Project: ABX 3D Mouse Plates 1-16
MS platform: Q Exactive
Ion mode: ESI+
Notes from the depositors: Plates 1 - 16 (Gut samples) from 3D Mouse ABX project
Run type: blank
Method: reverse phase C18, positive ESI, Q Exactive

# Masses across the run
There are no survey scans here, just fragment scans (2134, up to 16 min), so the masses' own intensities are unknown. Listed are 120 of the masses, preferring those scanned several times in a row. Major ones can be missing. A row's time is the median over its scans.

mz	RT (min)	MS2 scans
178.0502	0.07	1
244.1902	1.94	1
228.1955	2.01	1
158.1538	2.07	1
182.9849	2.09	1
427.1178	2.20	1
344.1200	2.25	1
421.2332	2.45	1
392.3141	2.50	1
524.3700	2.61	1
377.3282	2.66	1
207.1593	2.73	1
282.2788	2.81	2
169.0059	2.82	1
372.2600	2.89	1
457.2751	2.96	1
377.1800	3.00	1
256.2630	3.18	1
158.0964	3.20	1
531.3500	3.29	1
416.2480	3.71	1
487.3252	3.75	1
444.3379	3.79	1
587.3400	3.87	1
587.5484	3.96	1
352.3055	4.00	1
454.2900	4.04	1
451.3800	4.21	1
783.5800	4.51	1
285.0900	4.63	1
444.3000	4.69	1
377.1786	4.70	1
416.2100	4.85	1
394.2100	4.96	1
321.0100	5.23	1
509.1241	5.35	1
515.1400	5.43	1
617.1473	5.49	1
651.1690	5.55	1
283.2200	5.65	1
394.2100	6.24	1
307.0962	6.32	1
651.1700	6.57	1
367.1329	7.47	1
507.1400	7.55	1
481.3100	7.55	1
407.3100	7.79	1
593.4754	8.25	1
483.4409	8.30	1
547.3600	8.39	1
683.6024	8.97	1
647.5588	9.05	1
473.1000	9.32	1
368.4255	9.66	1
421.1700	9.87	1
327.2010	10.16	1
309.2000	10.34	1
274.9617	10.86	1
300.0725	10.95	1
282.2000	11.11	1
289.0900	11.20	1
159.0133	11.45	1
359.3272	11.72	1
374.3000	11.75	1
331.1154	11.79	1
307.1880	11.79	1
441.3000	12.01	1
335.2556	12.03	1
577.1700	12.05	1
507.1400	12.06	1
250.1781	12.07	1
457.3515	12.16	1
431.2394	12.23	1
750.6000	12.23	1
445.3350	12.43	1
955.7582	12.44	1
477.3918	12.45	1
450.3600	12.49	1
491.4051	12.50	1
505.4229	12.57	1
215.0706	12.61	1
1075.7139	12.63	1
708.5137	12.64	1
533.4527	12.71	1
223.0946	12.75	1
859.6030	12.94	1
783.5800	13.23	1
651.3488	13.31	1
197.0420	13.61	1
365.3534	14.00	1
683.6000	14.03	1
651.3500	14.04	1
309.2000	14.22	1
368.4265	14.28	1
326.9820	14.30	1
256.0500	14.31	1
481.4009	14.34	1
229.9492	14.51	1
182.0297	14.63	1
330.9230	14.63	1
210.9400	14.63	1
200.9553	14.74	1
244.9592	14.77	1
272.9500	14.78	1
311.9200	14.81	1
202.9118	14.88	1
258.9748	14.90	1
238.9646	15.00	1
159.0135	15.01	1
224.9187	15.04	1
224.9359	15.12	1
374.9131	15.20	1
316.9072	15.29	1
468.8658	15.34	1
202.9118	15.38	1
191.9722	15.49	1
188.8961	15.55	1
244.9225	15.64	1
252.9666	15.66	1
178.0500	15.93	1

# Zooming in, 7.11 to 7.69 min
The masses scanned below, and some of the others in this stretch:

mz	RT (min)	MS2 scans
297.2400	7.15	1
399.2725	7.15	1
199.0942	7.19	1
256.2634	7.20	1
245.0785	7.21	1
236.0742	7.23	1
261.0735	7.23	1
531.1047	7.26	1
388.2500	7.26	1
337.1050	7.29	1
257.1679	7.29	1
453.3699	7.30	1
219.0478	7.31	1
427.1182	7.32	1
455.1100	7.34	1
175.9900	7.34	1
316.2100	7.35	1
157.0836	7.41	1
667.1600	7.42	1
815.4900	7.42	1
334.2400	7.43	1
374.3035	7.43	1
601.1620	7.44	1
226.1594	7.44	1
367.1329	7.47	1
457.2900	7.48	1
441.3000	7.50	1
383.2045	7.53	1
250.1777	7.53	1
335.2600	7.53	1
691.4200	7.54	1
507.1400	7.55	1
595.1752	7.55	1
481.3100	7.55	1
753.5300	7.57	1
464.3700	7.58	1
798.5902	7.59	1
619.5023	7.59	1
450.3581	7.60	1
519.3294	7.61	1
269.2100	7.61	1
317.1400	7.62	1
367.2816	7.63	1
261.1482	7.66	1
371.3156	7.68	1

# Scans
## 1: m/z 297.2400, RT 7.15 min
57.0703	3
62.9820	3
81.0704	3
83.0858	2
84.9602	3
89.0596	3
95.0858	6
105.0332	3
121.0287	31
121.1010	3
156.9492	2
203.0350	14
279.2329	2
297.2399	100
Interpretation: Fragments with one fitting formula: 95.0858 C7H11+, 89.0596 C4H9O2+, 83.0858 C6H11+, 81.0704 C6H9+, 57.0703 C4H9+. No formula scored well. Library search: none.

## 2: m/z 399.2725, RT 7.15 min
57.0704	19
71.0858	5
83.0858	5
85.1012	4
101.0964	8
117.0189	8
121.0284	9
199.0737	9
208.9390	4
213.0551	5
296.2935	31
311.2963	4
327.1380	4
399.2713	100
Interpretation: Fragments with one fitting formula: 85.1012 C6H13+, 83.0858 C6H11+, 71.0858 C5H11+, 57.0704 C4H9+. No formula scored well. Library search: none.

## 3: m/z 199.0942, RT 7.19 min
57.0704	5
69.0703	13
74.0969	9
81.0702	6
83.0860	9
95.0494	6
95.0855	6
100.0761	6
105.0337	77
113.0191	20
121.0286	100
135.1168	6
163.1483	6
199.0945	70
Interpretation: Fragments with one fitting formula: 83.0860 C6H11+, 69.0703 C5H9+, 57.0704 C4H9+. No formula scored well. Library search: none.

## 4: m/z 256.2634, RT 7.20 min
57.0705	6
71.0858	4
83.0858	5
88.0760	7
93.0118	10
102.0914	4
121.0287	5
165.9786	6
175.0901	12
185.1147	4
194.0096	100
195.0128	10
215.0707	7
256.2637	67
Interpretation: Ion formula probably C16H34NO+. Some main peaks are unassigned, so the spectrum may be mixed.

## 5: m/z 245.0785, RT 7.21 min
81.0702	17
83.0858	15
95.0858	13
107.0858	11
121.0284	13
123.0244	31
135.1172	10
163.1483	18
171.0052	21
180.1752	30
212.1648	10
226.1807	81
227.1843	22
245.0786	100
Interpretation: Fragments with one fitting formula: 107.0858 C8H11+, 95.0858 C7H11+, 83.0858 C6H11+, 81.0702 C6H9+. No formula scored well. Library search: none.

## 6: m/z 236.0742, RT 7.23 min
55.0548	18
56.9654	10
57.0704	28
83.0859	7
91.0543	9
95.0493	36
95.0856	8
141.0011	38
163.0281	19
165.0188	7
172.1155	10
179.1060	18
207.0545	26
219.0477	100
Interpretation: Tentatively Diphenylsulfone, O=S(=O)(c1ccccc1)c1ccccc1 or a related isomer (C12H10O2S, [M+NH4]+).
Possible structures for C12H10O2S [M+NH4]+ (probability): Diphenylsulfone, O=S(=O)(c1ccccc1)c1ccccc1: 15% | something else: 85%
Fragment ions: 55.0548: C4H7+ loss of C8H7NO2S | 57.0704: C4H9+ loss of C8H5NO2S | 83.0859: C6H11+ loss of C6H3NO2S | 91.0543: C7H7+ loss of C5H7NO2S | 95.0493: C6H7O+ loss of C6H7NOS | 95.0856: C7H11+ loss of C5H3NO2S | 141.0011: C6H5O2S+ loss of C6H9N | 219.0477: C12H11O2S+ loss of NH3

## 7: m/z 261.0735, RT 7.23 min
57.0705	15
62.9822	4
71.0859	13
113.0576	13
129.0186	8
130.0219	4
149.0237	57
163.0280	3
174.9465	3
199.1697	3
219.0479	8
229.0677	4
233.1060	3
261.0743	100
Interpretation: Likely formula C12H14O5 ([M+Na]+, ion C12H14NaO5+). Likely class: Benzene and substituted derivatives.
Fragment ions: 57.0705: C4H9+ | 71.0859: C5H11+ loss of C7H3NaO5 | 113.0576: C4H10NaO2+ loss of C8H4O3 | 129.0186: C5H5O4+ loss of C7H9NaO | 149.0237: C8H5O3+ loss of C4H9NaO2 | 261.0743: C12H14NaO5+ precursor

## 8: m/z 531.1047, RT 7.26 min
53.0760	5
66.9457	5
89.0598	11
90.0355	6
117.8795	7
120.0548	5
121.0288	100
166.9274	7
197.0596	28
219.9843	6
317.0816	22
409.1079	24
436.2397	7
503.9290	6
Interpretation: Fragments with one fitting formula: 89.0598 C4H9O2+. Candidate ion formulas, none certain: C18H24N2NaO15+ 0.11. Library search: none.

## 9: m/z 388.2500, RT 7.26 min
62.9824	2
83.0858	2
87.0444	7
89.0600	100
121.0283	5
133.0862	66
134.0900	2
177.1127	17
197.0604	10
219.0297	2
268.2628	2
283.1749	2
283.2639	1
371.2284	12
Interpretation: Fragments with one fitting formula: 89.0600 C4H9O2+, 87.0444 C4H7O2+. Candidate ion formulas, none certain: C20H38NO4S+ 0.33. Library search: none.

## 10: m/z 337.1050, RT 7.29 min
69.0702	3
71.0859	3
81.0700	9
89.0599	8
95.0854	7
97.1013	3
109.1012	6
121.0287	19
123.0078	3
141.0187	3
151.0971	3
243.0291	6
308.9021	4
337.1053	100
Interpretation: Likely formula C18H18O5 ([M+Na]+, ion C18H18NaO5+).
Fragment ions: 69.0702: C5H9+ | 71.0859: C5H11+ | 81.0700: C6H9+ | 95.0854: C7H11+ | 97.1013: C7H13+ | 109.1012: C8H13+ | 141.0187: C6H5O4+ loss of C12H13NaO | 243.0291: C13H7O5+ loss of C5H11Na | 337.1053: C18H18NaO5+ precursor

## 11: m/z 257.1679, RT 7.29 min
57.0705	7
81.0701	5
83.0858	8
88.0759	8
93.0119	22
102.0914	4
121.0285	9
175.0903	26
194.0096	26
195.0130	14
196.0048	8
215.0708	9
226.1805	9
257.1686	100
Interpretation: Ion formula probably C13H25N2OS+.
Possible structures for C13H24N2OS [M+H]+ (probability): cyclohexyl-(cyclohexylamino)carbamothioic S-acid, O=C(S)N(NC1CCCCC1)C1CCCCC1: 7% | ON(C(=S)NC1CCCCC1)C1CCCCC1: 5% | something else: 88%
Fragment ions: 57.0705: C4H9+ | 81.0701: C6H9+ loss of C7H16N2OS | 83.0858: C6H11+ loss of C7H14N2OS | 88.0759: C4H10NO+ loss of C9H15NS | 102.0914: C5H12NO+ loss of C8H13NS | 175.0903: C7H15N2OS+ loss of C6H10 | 257.1686: C13H25N2OS+ precursor

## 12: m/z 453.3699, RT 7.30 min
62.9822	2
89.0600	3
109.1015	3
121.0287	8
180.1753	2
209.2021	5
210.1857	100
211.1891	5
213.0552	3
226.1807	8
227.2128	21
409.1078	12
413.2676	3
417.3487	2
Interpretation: Ion formula probably C26H49N2O4+.
Fragment ions: 209.2021: C13H25N2+ | 210.1857: C13H24NO+ | 226.1807: C13H24NO2+ | 227.2128: C13H27N2O+

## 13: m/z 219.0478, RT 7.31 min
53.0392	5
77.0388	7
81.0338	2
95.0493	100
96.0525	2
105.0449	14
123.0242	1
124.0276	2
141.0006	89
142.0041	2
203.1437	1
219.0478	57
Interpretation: Likely Diphenylsulfone, O=S(=O)(c1ccccc1)c1ccccc1 (C12H10O2S, [M+H]+). Likely class: Benzene and substituted derivatives.
Possible structures for C12H10O2S [M+H]+ (probability): Diphenylsulfone, O=S(=O)(c1ccccc1)c1ccccc1: 90% | something else: 10%
Fragment ions: 53.0392: C4H5+ loss of C8H6O2S | 77.0388: C6H5+ phenyl | 95.0493: C6H7O+ loss of C6H4OS | 141.0006: C6H5O2S+ (piece *S(=O)(=O)c1ccccc1) | 219.0478: C12H11O2S+ precursor

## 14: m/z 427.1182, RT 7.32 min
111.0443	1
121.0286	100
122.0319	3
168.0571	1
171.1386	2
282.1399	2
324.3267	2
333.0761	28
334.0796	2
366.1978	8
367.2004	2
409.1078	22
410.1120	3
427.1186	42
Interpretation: Ion formula probably C26H19O6+.
Fragment ions: 333.0761: C20H13O5+ loss of C6H6O | 409.1078: C26H17O5+ loss of H2O | 427.1186: C26H19O6+ precursor

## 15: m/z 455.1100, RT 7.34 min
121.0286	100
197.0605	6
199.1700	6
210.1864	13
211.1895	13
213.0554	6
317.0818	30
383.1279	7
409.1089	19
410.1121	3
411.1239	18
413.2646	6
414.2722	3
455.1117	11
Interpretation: Ion formula probably C27H19O7+.
Fragment ions: 197.0605: C13H9O2+ | 213.0554: C13H9O3+ | 317.0818: C20H13O4+ loss of C7H6O3 | 383.1279: C25H19O4+ loss of C2O3 | 409.1089: C26H17O5+ loss of CH2O2 | 411.1239: C26H19O5+ loss of CO2 | 455.1117: C27H19O7+ precursor

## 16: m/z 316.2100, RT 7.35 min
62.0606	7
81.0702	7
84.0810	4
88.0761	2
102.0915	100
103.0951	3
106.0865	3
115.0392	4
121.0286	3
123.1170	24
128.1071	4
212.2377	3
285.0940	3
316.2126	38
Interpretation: Likely formula C16H29NO5 ([M+H]+, ion C16H30NO5+). Likely class: Fatty Acyls.
Possible structures for C16H29NO5 [M+H]+ (probability): COC(=O)CCC(=O)OCCN1C(C)(C)CC(O)CC1(C)C: 11% | CC1(C)CC(OC(=O)CCCC(=O)O)CC(C)(C)N1CCO (in silico): 3% | COC(=O)CCC(=O)OC1CC(C)(C)N(CCO)C(C)(C)C1 (in silico): 3% | something else: 83%
Fragment ions: 62.0606: C2H8NO+ | 81.0702: C6H9+ | 102.0915: C5H12NO+ | 123.1170: C9H15+ loss of C7H15NO5 | 316.2126: C16H30NO5+ precursor

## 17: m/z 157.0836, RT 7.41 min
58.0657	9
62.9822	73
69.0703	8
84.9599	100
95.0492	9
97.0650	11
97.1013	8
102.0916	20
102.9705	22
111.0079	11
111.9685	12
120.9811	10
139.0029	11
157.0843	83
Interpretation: No formula scored well. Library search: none.

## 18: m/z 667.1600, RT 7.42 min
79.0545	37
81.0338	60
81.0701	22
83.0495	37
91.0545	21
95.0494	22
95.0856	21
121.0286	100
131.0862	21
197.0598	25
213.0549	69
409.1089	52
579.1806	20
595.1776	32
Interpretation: Fragments with one fitting formula: 131.0862 C10H11+, 95.0856 C7H11+, 91.0545 C7H7+, 81.0701 C6H9+, 79.0545 C6H7+. No formula scored well. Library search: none.

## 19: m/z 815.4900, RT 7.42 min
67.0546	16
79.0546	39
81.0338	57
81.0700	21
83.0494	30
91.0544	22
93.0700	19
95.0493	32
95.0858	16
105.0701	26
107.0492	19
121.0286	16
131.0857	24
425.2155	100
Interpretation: Fragments with one fitting formula: 131.0857 C10H11+, 105.0701 C8H9+, 95.0858 C7H11+, 93.0700 C7H9+, 91.0544 C7H7+, 81.0700 C6H9+, 79.0546 C6H7+, 67.0546 C5H7+. No formula scored well. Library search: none.

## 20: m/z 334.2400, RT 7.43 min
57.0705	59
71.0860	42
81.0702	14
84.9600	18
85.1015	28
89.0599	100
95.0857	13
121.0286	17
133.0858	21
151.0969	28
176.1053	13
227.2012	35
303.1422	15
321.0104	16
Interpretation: Fragments with one fitting formula: 95.0857 C7H11+, 89.0599 C4H9O2+, 85.1015 C6H13+, 81.0702 C6H9+, 71.0860 C5H11+, 57.0705 C4H9+. No formula scored well. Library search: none.

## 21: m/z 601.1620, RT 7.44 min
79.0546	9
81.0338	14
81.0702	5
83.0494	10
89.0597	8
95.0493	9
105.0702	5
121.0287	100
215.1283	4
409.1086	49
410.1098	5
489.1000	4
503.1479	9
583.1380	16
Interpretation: Fragments with one fitting formula: 105.0702 C8H9+, 89.0597 C4H9O2+, 79.0546 C6H7+. No formula scored well. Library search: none.

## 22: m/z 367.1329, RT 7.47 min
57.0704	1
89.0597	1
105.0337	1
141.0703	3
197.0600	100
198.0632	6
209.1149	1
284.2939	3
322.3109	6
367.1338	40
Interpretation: Ion formula probably C25H19O3+.
Possible structures for C25H18O3 [M+H]+ (probability): bis(4-phenoxyphenyl)methanone, O=C(c1ccc(Oc2ccccc2)cc1)c1ccc(Oc2ccccc2)cc1: 28% | bis[4-(4-hydroxyphenyl)phenyl]methanone, O=C(c1ccc(-c2ccc(O)cc2)cc1)c1ccc(-c2ccc(O)cc2)cc1: 15% | bis(4-hydroxy-3-phenylphenyl)methanone, O=C(c1ccc(O)c(-c2ccccc2)c1)c1ccc(O)c(-c2ccccc2)c1: 7% | bis(4-hydroxy-2-phenylphenyl)methanone, O=C(c1ccc(O)cc1-c1ccccc1)c1ccc(O)cc1-c1ccccc1: 5% | something else: 45%
Fragment ions: 197.0600: C13H9O2+ loss of C12H10O | 367.1338: C25H19O3+ precursor

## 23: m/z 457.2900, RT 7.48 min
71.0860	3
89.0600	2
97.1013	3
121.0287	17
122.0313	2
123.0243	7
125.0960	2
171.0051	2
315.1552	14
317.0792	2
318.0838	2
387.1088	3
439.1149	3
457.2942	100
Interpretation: Fragments with one fitting formula: 97.1013 C7H13+, 89.0600 C4H9O2+, 71.0860 C5H11+. No formula scored well. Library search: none.

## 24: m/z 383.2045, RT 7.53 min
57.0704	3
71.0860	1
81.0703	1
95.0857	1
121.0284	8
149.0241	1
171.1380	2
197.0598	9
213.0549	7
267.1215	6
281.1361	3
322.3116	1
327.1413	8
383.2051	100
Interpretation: Ion formula C18H32NaO7+; adduct and structure open. Likely class: Carboxylic acids and derivatives.
Fragment ions: 57.0704: C4H9+ | 71.0860: C5H11+ | 81.0703: C6H9+ | 95.0857: C7H11+ | 149.0241: C8H5O3+ | 171.1380: C10H19O2+ | 267.1215: C12H20NaO5+ loss of C6H12O2 | 281.1361: C13H22NaO5+ loss of C5H10O2 | 327.1413: C14H24NaO7+ loss of C4H8 | 383.2051: C18H32NaO7+ precursor

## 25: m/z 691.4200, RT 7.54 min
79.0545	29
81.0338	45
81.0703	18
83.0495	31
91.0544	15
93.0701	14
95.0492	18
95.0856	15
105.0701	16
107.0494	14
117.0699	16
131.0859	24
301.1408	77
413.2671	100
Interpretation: Fragments with one fitting formula: 131.0859 C10H11+, 117.0699 C9H9+, 105.0701 C8H9+, 95.0856 C7H11+, 93.0701 C7H9+, 91.0544 C7H7+, 81.0703 C6H9+, 79.0545 C6H7+. Candidate ion formulas, none certain: C35H64O11P+ 0.10. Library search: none.

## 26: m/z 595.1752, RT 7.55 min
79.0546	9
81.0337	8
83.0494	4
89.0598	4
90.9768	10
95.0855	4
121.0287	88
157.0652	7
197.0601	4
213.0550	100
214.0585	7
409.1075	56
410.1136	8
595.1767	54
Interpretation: Ion formula probably C38H27O7+.
Fragment ions: 79.0546: C6H7+ | 81.0337: C5H5O+ | 83.0494: C5H7O+ | 157.0652: C11H9O+ | 197.0601: C13H9O2+ | 213.0550: C13H9O3+ | 409.1075: C26H17O5+ loss of C12H10O2 | 595.1767: C38H27O7+ precursor

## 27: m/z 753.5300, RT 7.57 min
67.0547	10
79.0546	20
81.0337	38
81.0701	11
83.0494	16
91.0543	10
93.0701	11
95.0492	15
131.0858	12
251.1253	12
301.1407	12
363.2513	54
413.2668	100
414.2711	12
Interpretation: Fragments with one fitting formula: 131.0858 C10H11+, 93.0701 C7H9+, 91.0543 C7H7+, 81.0701 C6H9+, 79.0546 C6H7+, 67.0547 C5H7+. No formula scored well. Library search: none.

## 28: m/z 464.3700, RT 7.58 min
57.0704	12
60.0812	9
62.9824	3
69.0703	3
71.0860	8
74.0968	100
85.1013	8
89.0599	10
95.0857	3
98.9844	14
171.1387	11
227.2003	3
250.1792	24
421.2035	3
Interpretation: Fragments with one fitting formula: 171.1387 C10H19O2+, 89.0599 C4H9O2+, 85.1013 C6H13+, 74.0968 C4H12N+, 71.0860 C5H11+, 60.0812 C3H10N+, 57.0704 C4H9+. No formula scored well. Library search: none.

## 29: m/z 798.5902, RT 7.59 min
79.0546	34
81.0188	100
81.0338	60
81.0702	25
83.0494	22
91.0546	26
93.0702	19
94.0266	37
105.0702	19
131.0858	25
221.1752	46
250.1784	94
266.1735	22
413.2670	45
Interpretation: Fragments with one fitting formula: 131.0858 C10H11+, 105.0702 C8H9+, 93.0702 C7H9+, 91.0546 C7H7+, 81.0702 C6H9+, 79.0546 C6H7+. No formula scored well. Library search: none.

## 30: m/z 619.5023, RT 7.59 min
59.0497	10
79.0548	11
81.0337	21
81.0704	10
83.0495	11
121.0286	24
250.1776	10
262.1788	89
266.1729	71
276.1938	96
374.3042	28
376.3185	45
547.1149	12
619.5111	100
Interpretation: Fragments with one fitting formula: 81.0704 C6H9+, 79.0548 C6H7+, 59.0497 C3H7O+. No formula scored well. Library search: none.

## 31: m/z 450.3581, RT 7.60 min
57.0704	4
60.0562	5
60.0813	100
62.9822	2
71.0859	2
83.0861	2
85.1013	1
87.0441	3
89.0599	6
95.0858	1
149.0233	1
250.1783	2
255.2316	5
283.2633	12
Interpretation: Candidate ion formulas, none certain: C27H48NO4+ 0.87. If right, neutral C27H47NO4, [M+H]+. If C27H48NO4+: peaks explained: 283.2633 C18H35O2+, 255.2316 C16H31O2+, 60.0813 C3H10N+. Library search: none.

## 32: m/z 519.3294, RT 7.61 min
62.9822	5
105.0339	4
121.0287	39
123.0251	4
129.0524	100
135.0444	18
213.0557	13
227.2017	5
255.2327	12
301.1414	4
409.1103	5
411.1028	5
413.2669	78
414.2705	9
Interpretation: Ion formula probably C28H48NaO7+.
Fragment ions: 129.0524: C4H10NaO3+ | 135.0444: C8H7O2+ | 213.0557: C13H9O3+ | 227.2017: C14H27O2+ | 255.2327: C16H31O2+

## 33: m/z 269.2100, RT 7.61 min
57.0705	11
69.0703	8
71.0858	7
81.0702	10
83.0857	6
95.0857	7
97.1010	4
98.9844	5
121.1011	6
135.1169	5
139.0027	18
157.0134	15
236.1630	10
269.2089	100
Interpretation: Ion formula probably C14H30NaO3+.
Fragment ions: 57.0705: C4H9+ | 69.0703: C5H9+ | 71.0858: C5H11+ loss of C9H19NaO3 | 81.0702: C6H9+ | 83.0857: C6H11+ | 95.0857: C7H11+ | 97.1010: C7H13+ | 121.1011: C9H13+ | 135.1169: C10H15+ | 269.2089: C14H30NaO3+ precursor

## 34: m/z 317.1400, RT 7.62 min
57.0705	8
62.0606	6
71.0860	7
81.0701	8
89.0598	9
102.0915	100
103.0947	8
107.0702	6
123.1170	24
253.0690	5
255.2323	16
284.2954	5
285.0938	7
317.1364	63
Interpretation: Fragments with one fitting formula: 123.1170 C9H15+, 107.0702 C4H11O3+, 89.0598 C4H9O2+, 81.0701 C6H9+, 71.0860 C5H11+, 62.0606 C2H8NO+, 57.0705 C4H9+. No formula scored well. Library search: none.

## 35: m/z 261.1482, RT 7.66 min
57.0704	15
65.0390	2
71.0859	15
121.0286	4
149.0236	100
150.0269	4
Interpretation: Tentatively MEHP, CCCCC(CC)COC(=O)c1ccccc1C(=O)O (C16H22O4, [M+H-H2O]+). Likely class: Benzene and substituted derivatives.
Possible structures for C16H22O4 [M+H-H2O]+ (probability): MEHP, CCCCC(CC)COC(=O)c1ccccc1C(=O)O: 65% | Octyl hydrogen phthalate, CCCCCCCCOC(=O)c1ccccc1C(=O)O: 9% | something else: 26%
Fragment ions: 57.0704: C4H9+ | 71.0859: C5H11+ loss of C11H10O3 | 149.0236: C8H5O3+ loss of C8H16

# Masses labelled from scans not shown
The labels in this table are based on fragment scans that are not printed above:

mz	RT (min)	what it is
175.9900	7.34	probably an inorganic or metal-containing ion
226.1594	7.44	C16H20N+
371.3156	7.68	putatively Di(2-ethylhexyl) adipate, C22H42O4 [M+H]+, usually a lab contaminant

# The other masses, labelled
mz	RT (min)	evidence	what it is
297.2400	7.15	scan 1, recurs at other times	unassigned (perhaps background, or a peak's tail)
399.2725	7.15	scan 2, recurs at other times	unassigned (perhaps background, or a peak's tail)
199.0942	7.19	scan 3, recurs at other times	unassigned (perhaps background, or a peak's tail)
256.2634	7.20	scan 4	tentatively C16H34NO+ (the spectrum may be mixed)
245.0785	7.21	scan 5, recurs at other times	unassigned (perhaps background, or a peak's tail)
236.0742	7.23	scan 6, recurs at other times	tentatively Diphenylsulfone or an isomer, C12H10O2S [M+NH4]+, usually a lab contaminant (perhaps background, or a peak's tail)
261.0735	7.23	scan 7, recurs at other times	probably C12H14O5 [M+Na]+ (perhaps background, or a peak's tail)
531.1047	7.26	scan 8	unassigned
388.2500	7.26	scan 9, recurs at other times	unassigned (perhaps background, or a peak's tail)
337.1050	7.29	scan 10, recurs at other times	probably C18H18O5 [M+Na]+ (perhaps background, or a peak's tail)
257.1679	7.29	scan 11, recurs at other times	tentatively C13H25N2OS+ (perhaps background, or a peak's tail)
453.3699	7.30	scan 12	tentatively C26H49N2O4+
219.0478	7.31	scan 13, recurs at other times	likely Diphenylsulfone, C12H10O2S [M+H]+, usually a lab contaminant (perhaps background, or a peak's tail)
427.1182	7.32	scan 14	tentatively C26H19O6+
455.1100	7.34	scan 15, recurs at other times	tentatively C27H19O7+ (perhaps background, or a peak's tail)
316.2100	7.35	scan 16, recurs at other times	probably C16H29NO5 [M+H]+ (perhaps background, or a peak's tail)
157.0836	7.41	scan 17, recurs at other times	unassigned (perhaps background, or a peak's tail)
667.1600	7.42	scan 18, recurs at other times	unassigned (perhaps background, or a peak's tail)
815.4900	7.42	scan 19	unassigned
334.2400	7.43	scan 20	unassigned
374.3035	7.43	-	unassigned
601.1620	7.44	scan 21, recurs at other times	unassigned (perhaps background, or a peak's tail)
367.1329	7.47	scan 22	tentatively C25H19O3+
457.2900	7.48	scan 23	unassigned
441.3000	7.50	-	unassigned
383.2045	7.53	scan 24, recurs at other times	C18H32NaO7+ (perhaps background, or a peak's tail)
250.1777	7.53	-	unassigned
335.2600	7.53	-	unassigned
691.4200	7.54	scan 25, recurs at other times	unassigned (perhaps background, or a peak's tail)
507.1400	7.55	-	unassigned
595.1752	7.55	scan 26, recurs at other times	tentatively C38H27O7+ (perhaps background, or a peak's tail)
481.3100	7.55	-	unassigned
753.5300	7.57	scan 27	unassigned
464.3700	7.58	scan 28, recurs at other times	unassigned (perhaps background, or a peak's tail)
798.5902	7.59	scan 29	unassigned
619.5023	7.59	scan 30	unassigned
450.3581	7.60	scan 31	unassigned
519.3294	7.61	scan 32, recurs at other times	tentatively C28H48NaO7+ (perhaps background, or a peak's tail)
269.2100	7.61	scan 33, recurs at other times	tentatively C14H30NaO3+ (perhaps background, or a peak's tail)
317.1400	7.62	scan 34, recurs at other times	unassigned (perhaps background, or a peak's tail)
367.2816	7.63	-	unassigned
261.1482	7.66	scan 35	tentatively MEHP, C16H22O4 [M+H-H2O]+, usually a lab contaminant